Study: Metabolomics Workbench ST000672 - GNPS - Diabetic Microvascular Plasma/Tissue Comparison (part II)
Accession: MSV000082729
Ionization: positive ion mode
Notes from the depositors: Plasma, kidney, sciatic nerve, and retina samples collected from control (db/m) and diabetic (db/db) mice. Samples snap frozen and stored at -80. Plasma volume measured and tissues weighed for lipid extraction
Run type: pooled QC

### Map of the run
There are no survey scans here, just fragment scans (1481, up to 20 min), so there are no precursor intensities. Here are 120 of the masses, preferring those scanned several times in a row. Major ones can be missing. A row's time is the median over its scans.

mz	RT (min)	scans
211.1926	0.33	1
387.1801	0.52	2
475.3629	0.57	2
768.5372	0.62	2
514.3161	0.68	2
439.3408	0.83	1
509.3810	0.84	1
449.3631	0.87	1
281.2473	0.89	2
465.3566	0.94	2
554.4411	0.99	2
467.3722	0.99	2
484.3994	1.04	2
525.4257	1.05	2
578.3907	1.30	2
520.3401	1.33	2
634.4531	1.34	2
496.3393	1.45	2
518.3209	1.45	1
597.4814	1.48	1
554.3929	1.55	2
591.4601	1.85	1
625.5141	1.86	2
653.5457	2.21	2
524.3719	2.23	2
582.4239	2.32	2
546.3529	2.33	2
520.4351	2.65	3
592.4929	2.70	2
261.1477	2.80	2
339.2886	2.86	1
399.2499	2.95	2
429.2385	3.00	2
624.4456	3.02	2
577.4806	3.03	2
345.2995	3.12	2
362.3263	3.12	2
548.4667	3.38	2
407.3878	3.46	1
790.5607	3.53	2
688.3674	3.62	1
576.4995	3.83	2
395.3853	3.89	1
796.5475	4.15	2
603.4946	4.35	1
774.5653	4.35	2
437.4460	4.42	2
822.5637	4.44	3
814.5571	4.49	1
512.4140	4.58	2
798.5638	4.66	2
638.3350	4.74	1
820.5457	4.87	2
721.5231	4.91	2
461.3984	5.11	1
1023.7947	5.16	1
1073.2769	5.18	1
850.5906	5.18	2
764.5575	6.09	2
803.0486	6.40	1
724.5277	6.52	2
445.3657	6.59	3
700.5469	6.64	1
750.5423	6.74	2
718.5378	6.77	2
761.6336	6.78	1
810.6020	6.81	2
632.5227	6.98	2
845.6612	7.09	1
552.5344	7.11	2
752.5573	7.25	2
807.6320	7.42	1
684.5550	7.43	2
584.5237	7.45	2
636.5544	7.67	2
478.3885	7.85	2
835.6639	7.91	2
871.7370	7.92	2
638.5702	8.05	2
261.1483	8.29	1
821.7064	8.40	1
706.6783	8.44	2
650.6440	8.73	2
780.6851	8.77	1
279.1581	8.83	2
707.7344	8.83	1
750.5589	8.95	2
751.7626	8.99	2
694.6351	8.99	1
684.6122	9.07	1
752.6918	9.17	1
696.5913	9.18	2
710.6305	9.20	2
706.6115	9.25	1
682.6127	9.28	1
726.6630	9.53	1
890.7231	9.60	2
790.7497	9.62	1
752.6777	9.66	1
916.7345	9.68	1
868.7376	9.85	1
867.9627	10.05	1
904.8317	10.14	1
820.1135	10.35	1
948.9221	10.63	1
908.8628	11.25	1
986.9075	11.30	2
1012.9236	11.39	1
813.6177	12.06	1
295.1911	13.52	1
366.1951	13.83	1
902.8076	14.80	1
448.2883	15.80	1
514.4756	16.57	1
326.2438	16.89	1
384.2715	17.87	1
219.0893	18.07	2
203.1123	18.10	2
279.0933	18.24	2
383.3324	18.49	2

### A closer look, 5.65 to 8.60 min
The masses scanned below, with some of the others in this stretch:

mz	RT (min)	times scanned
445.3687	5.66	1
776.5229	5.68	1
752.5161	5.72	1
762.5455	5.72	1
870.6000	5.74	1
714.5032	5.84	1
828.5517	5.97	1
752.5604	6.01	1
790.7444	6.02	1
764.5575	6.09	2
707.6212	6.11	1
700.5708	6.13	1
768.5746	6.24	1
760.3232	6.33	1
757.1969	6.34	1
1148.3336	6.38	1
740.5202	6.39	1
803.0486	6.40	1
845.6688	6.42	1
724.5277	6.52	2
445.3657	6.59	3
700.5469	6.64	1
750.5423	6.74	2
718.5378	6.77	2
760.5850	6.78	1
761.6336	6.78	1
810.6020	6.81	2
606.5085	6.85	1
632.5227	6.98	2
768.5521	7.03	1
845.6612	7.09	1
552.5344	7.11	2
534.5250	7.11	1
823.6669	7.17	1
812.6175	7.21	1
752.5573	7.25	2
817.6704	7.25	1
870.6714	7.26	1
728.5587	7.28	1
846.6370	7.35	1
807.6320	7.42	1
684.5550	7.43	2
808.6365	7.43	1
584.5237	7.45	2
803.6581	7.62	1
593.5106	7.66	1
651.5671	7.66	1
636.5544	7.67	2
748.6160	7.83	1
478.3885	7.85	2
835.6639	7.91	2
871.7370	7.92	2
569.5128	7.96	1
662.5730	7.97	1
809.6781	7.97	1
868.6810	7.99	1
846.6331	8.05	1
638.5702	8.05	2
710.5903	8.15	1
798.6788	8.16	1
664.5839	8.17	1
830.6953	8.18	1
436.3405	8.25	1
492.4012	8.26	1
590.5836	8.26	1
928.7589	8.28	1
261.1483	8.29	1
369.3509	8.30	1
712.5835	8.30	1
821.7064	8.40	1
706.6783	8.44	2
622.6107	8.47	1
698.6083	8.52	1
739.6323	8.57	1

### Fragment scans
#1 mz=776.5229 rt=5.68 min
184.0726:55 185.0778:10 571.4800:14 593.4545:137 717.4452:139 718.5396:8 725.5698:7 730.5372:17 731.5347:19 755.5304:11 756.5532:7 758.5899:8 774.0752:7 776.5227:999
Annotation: Tentatively the lipid PC 34:4 (C42H76NO8P, [M+Na]+). (p = 0.50).
Peaks: 717.4452 C39H67NaO8P+ (loss of C3H9N) | 776.5227 C42H76NNaO8P+ precursor

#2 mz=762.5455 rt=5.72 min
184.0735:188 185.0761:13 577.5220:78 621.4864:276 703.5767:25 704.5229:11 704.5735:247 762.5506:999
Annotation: ether phosphatidylcholine; PC O-36:7; C44H76NO7P; [M+H]+.
Peaks: 184.0735 C5H15NO4P+ | 577.5220 C37H69O4+ | 762.5506 C44H77NO7P+ precursor

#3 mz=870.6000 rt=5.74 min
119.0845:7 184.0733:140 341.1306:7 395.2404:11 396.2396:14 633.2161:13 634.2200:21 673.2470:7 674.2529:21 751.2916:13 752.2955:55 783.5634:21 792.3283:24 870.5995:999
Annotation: Ion formula probably C51H85NO8P+.

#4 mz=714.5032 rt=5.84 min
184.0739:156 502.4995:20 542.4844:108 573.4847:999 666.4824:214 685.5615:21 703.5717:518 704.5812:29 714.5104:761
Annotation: Ion formula probably C39H73NO8P+. This scan alone may not settle the call.

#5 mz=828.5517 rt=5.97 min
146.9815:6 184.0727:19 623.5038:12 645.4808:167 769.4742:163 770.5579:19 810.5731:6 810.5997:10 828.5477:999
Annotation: Likely formula C46H80NO8P ([M+Na]+, ion C46H80NNaO8P+). (p = 0.92). Likely class: Glycerophospholipids.
Peaks: 769.4742 C43H71NaO8P+ (loss of C3H9N) | 828.5477 C46H80NNaO8P+ precursor

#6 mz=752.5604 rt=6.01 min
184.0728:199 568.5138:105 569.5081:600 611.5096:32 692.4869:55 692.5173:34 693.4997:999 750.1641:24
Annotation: Ion formula probably C43H79NO7P+.

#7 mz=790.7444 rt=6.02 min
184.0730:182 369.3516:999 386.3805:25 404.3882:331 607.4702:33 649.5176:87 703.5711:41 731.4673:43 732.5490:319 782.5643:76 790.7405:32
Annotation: Ion formula probably C54H96NO2+. (p = 0.58).
Peaks: 369.3516 C27H45+ | 404.3882 C27H50NO+ | 790.7405 C54H96NO2+ precursor

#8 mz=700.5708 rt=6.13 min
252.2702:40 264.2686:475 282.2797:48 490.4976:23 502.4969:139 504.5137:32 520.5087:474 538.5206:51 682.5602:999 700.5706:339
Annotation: Fragments are those of a hexosylceramide. Mass fits HexCer 18:1;O2/16:0, C40H77NO8, as [M+H]+. Double-bond positions are not determined.
Peaks: 252.2702 C17H34N+ | 264.2686 C18H34N+ | 282.2797 C18H36NO+ | 502.4969 C34H64NO+ | 520.5087 C34H66NO2+ | 538.5206 C34H68NO3+ | 682.5602 C40H76NO7+ (loss of H2O) | 700.5706 C40H78NO8+ precursor

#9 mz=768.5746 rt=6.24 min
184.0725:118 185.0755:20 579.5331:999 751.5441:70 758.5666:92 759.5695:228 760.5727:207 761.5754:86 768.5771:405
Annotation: Level 3: PG 34:0 | C40H79O10P | [M+NH4]+. Sum composition; the individual chains are not resolved.
Peaks: 579.5331 C37H71O4+ | 768.5771 C40H83NO10P+ precursor

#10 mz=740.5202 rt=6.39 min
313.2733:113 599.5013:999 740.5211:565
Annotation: Composition C41H75NO8P+; not identified further. (p = 1.00).
Peaks: 313.2733 C19H37O3+ | 599.5013 C39H67O4+ | 740.5211 C41H75NO8P+ precursor

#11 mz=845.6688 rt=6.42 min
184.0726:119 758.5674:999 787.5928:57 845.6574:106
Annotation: Ion formula probably C47H94N2O8P+.
Peaks: 184.0726 C5H15NO4P+ | 758.5674 C42H81NO8P+ (loss of C5H13N) | 787.5928 C43H84N2O8P+ (loss of C4H10)

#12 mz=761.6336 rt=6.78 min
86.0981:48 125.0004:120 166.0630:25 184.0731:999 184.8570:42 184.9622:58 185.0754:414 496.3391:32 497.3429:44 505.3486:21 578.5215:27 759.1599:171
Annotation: Ion formula probably C42H87N3O6P+. The selected precursor is its M+1 isotope peak. (p = 0.52)

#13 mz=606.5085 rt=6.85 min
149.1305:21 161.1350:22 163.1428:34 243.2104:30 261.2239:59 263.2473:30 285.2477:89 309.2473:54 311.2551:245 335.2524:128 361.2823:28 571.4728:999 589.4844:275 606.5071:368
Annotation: Ion formula probably C37H68NO5+.
Peaks: 571.4728 C37H63O4+ (loss of H2O + NH3) | 589.4844 C37H65O5+ (loss of NH3) | 606.5071 C37H68NO5+ precursor

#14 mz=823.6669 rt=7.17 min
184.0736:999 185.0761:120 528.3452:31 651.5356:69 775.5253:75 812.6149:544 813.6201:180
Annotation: Probably SM 43:4;O2, C48H91N2O6P, as [M+H]+. (p = 0.79).
Peaks: 184.0736 C5H15NO4P+

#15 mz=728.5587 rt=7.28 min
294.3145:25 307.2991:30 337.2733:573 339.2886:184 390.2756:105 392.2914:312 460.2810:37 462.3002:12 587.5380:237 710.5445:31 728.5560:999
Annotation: Tentatively the lipid PE O-36:3 (C41H78NO7P, [M+H]+). (p = 0.52).
Peaks: 294.3145 C20H40N+ | 307.2991 C21H39O+ | 337.2733 C21H37O3+ | 339.2886 C21H39O3+ | 390.2756 C20H41NO4P+ | 392.2914 C20H43NO4P+ | 460.2810 C23H43NO6P+ | 587.5380 C39H71O3+ | 728.5560 C41H79NO7P+ precursor

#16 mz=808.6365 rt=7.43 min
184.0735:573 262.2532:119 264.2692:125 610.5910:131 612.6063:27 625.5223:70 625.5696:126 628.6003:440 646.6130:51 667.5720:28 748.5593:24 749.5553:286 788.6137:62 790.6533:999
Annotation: Composition C45H89N2NaO6P+; not identified further. (p = 0.93) Likely class: Sphingolipids. The selected precursor is its M+1 isotope peak.

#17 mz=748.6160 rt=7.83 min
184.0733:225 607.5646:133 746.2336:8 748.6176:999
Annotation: Probably PC O-34:0, C42H86NO7P, as [M+H]+. (p = 0.87).
Peaks: 184.0733 C5H15NO4P+ | 607.5646 C39H75O4+ | 748.6176 C42H87NO7P+ precursor

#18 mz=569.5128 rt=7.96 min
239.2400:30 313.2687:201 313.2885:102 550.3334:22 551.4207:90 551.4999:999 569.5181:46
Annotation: Ion formula probably C35H69O5+. Another ion of the same compound would help confirm this.

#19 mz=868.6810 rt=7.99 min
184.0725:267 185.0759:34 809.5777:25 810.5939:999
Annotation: Composition C48H95NNaO10+; not identified further. Another ion of the same compound would help confirm this.

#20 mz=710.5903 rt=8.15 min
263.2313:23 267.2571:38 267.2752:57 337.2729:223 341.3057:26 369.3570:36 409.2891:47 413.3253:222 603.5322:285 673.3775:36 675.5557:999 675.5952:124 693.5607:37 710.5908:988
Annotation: Ion formula probably C42H80NO7+.
Peaks: 337.2729 C21H37O3+ | 413.3253 C24H45O5+ | 603.5322 C39H71O4+ | 675.5557 C42H75O6+ (loss of H2O + NH3) | 710.5908 C42H80NO7+ precursor

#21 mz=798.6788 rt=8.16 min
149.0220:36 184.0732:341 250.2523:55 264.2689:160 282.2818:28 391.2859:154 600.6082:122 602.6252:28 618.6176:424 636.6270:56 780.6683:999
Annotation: Neutral losses: H2O to 780.6683, C6H12O6 to 618.6176.

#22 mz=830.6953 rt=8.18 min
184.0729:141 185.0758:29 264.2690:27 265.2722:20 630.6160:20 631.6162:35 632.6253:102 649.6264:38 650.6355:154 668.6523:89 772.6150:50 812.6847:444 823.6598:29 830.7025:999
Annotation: Neutral losses: H2O to 812.6847, C6H12O6 to 650.6355.

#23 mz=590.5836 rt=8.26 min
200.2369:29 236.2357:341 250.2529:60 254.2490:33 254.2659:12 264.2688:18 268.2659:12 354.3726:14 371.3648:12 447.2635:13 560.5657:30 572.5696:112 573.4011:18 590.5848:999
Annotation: Composition C39H76NO2+; not identified further. This scan alone may not settle the call.

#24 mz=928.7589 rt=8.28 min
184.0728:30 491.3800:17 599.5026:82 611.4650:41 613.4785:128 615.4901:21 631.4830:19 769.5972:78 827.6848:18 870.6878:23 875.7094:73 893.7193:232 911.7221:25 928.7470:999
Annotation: Ion formula probably C57H102NO8+.
Peaks: 599.5026 C39H67O4+ | 611.4650 C39H63O5+ | 769.5972 C48H81O7+ | 870.6878 C53H92NO8+ (loss of C4H10) | 875.7094 C57H95O6+ (loss of 2 H2O + NH3) | 893.7193 C57H97O7+ (loss of H2O + NH3)

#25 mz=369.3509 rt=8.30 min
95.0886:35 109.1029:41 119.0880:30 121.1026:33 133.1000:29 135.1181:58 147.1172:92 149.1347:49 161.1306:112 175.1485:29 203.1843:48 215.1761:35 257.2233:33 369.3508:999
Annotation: Composition C27H45+; not identified further.

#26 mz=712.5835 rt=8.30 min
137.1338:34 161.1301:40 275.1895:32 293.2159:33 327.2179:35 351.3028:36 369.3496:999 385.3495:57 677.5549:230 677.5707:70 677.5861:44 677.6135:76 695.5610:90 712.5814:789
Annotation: Ion formula probably C43H79NNaO5+. Another ion of the same compound would help confirm this. (p = 0.85).
Peaks: 385.3495 C27H45O+ | 695.5610 C43H76NaO5+ (loss of NH3) | 712.5814 C43H79NNaO5+ precursor

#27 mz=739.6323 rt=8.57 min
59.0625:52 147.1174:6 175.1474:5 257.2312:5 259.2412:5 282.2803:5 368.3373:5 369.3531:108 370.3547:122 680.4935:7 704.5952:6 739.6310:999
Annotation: Ion formula probably C47H83N2O4+. Another ion of the same compound would help confirm this. (p = 0.89).
Peaks: 147.1174 C11H15+ | 175.1474 C13H19+ | 259.2412 C19H31+ | 282.2803 C18H36NO+ | 369.3531 C27H45+ | 704.5952 C47H78NO3+ (loss of H2O + NH3) | 739.6310 C47H83N2O4+ precursor

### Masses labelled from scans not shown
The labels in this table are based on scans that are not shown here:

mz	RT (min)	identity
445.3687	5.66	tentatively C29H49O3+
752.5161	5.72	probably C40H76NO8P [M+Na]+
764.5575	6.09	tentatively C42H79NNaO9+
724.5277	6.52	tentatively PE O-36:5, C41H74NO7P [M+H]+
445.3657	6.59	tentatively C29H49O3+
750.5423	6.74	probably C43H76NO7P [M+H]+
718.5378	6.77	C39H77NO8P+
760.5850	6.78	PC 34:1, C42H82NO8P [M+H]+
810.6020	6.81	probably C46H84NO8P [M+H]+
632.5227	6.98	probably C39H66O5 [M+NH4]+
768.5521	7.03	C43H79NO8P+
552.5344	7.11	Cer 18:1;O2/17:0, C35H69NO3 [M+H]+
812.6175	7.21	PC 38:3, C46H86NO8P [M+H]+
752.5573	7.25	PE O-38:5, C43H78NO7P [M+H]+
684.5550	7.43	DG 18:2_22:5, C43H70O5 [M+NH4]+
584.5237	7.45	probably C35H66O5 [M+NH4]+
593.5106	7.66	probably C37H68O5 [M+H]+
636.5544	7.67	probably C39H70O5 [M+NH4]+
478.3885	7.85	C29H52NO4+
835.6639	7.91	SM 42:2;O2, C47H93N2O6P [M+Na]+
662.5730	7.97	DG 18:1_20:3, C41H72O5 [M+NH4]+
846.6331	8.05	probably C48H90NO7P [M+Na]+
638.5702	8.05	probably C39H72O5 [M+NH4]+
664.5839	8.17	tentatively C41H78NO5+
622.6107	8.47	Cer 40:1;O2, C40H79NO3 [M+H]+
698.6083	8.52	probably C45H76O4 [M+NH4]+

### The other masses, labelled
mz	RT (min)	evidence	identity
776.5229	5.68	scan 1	tentatively PC 34:4, C42H76NO8P [M+Na]+
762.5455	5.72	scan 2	PC O-36:7, C44H76NO7P [M+H]+
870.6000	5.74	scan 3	tentatively C51H85NO8P+
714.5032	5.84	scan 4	tentatively C39H73NO8P+
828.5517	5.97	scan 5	probably C46H80NO8P [M+Na]+
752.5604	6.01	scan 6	tentatively C43H79NO7P+
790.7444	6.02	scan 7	tentatively C54H96NO2+
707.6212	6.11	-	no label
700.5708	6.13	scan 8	HexCer 18:1;O2/16:0, C40H77NO8 [M+H]+
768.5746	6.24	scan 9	PG 34:0 or its isomer BMP, C40H79O10P [M+NH4]+
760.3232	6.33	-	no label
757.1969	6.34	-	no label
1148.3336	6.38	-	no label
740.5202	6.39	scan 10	C41H75NO8P+
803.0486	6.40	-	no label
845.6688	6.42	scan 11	tentatively C47H94N2O8P+
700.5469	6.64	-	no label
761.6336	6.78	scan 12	perhaps an isotope peak of C42H87N3O6P+
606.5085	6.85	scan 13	tentatively C37H68NO5+
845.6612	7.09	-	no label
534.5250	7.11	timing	probably [M+H-H2O]+ of the molecule that gives 552.5344 (Cer 18:1;O2/17:0)
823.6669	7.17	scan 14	likely SM 43:4;O2, C48H91N2O6P [M+H]+
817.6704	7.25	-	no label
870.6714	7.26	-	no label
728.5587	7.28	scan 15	tentatively PE O-36:3, C41H78NO7P [M+H]+
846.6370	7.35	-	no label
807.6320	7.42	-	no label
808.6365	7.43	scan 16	perhaps an isotope peak of C45H89N2NaO6P+
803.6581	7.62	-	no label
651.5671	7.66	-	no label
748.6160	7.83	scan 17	likely PC O-34:0, C42H86NO7P [M+H]+
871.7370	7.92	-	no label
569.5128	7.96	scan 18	tentatively C35H69O5+
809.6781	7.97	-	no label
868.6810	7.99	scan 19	probably C48H95NNaO10+
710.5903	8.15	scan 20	tentatively C42H80NO7+
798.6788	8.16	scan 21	no label
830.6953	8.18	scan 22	no label
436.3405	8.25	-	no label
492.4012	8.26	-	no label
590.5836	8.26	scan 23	probably C39H76NO2+
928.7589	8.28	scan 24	tentatively C57H102NO8+
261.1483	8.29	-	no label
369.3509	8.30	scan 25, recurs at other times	probably C27H45+ (perhaps background, or a peak's tail)
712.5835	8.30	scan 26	tentatively C43H79NNaO5+
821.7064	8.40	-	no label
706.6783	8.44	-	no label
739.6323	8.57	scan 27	tentatively C47H83N2O4+

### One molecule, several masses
- At 7.11 min, 2 masses probably come from one molecule, Cer 18:1;O2/17:0 (C35H69NO3): 552.5344 [M+H]+ and 534.5250 [M+H-H2O]+.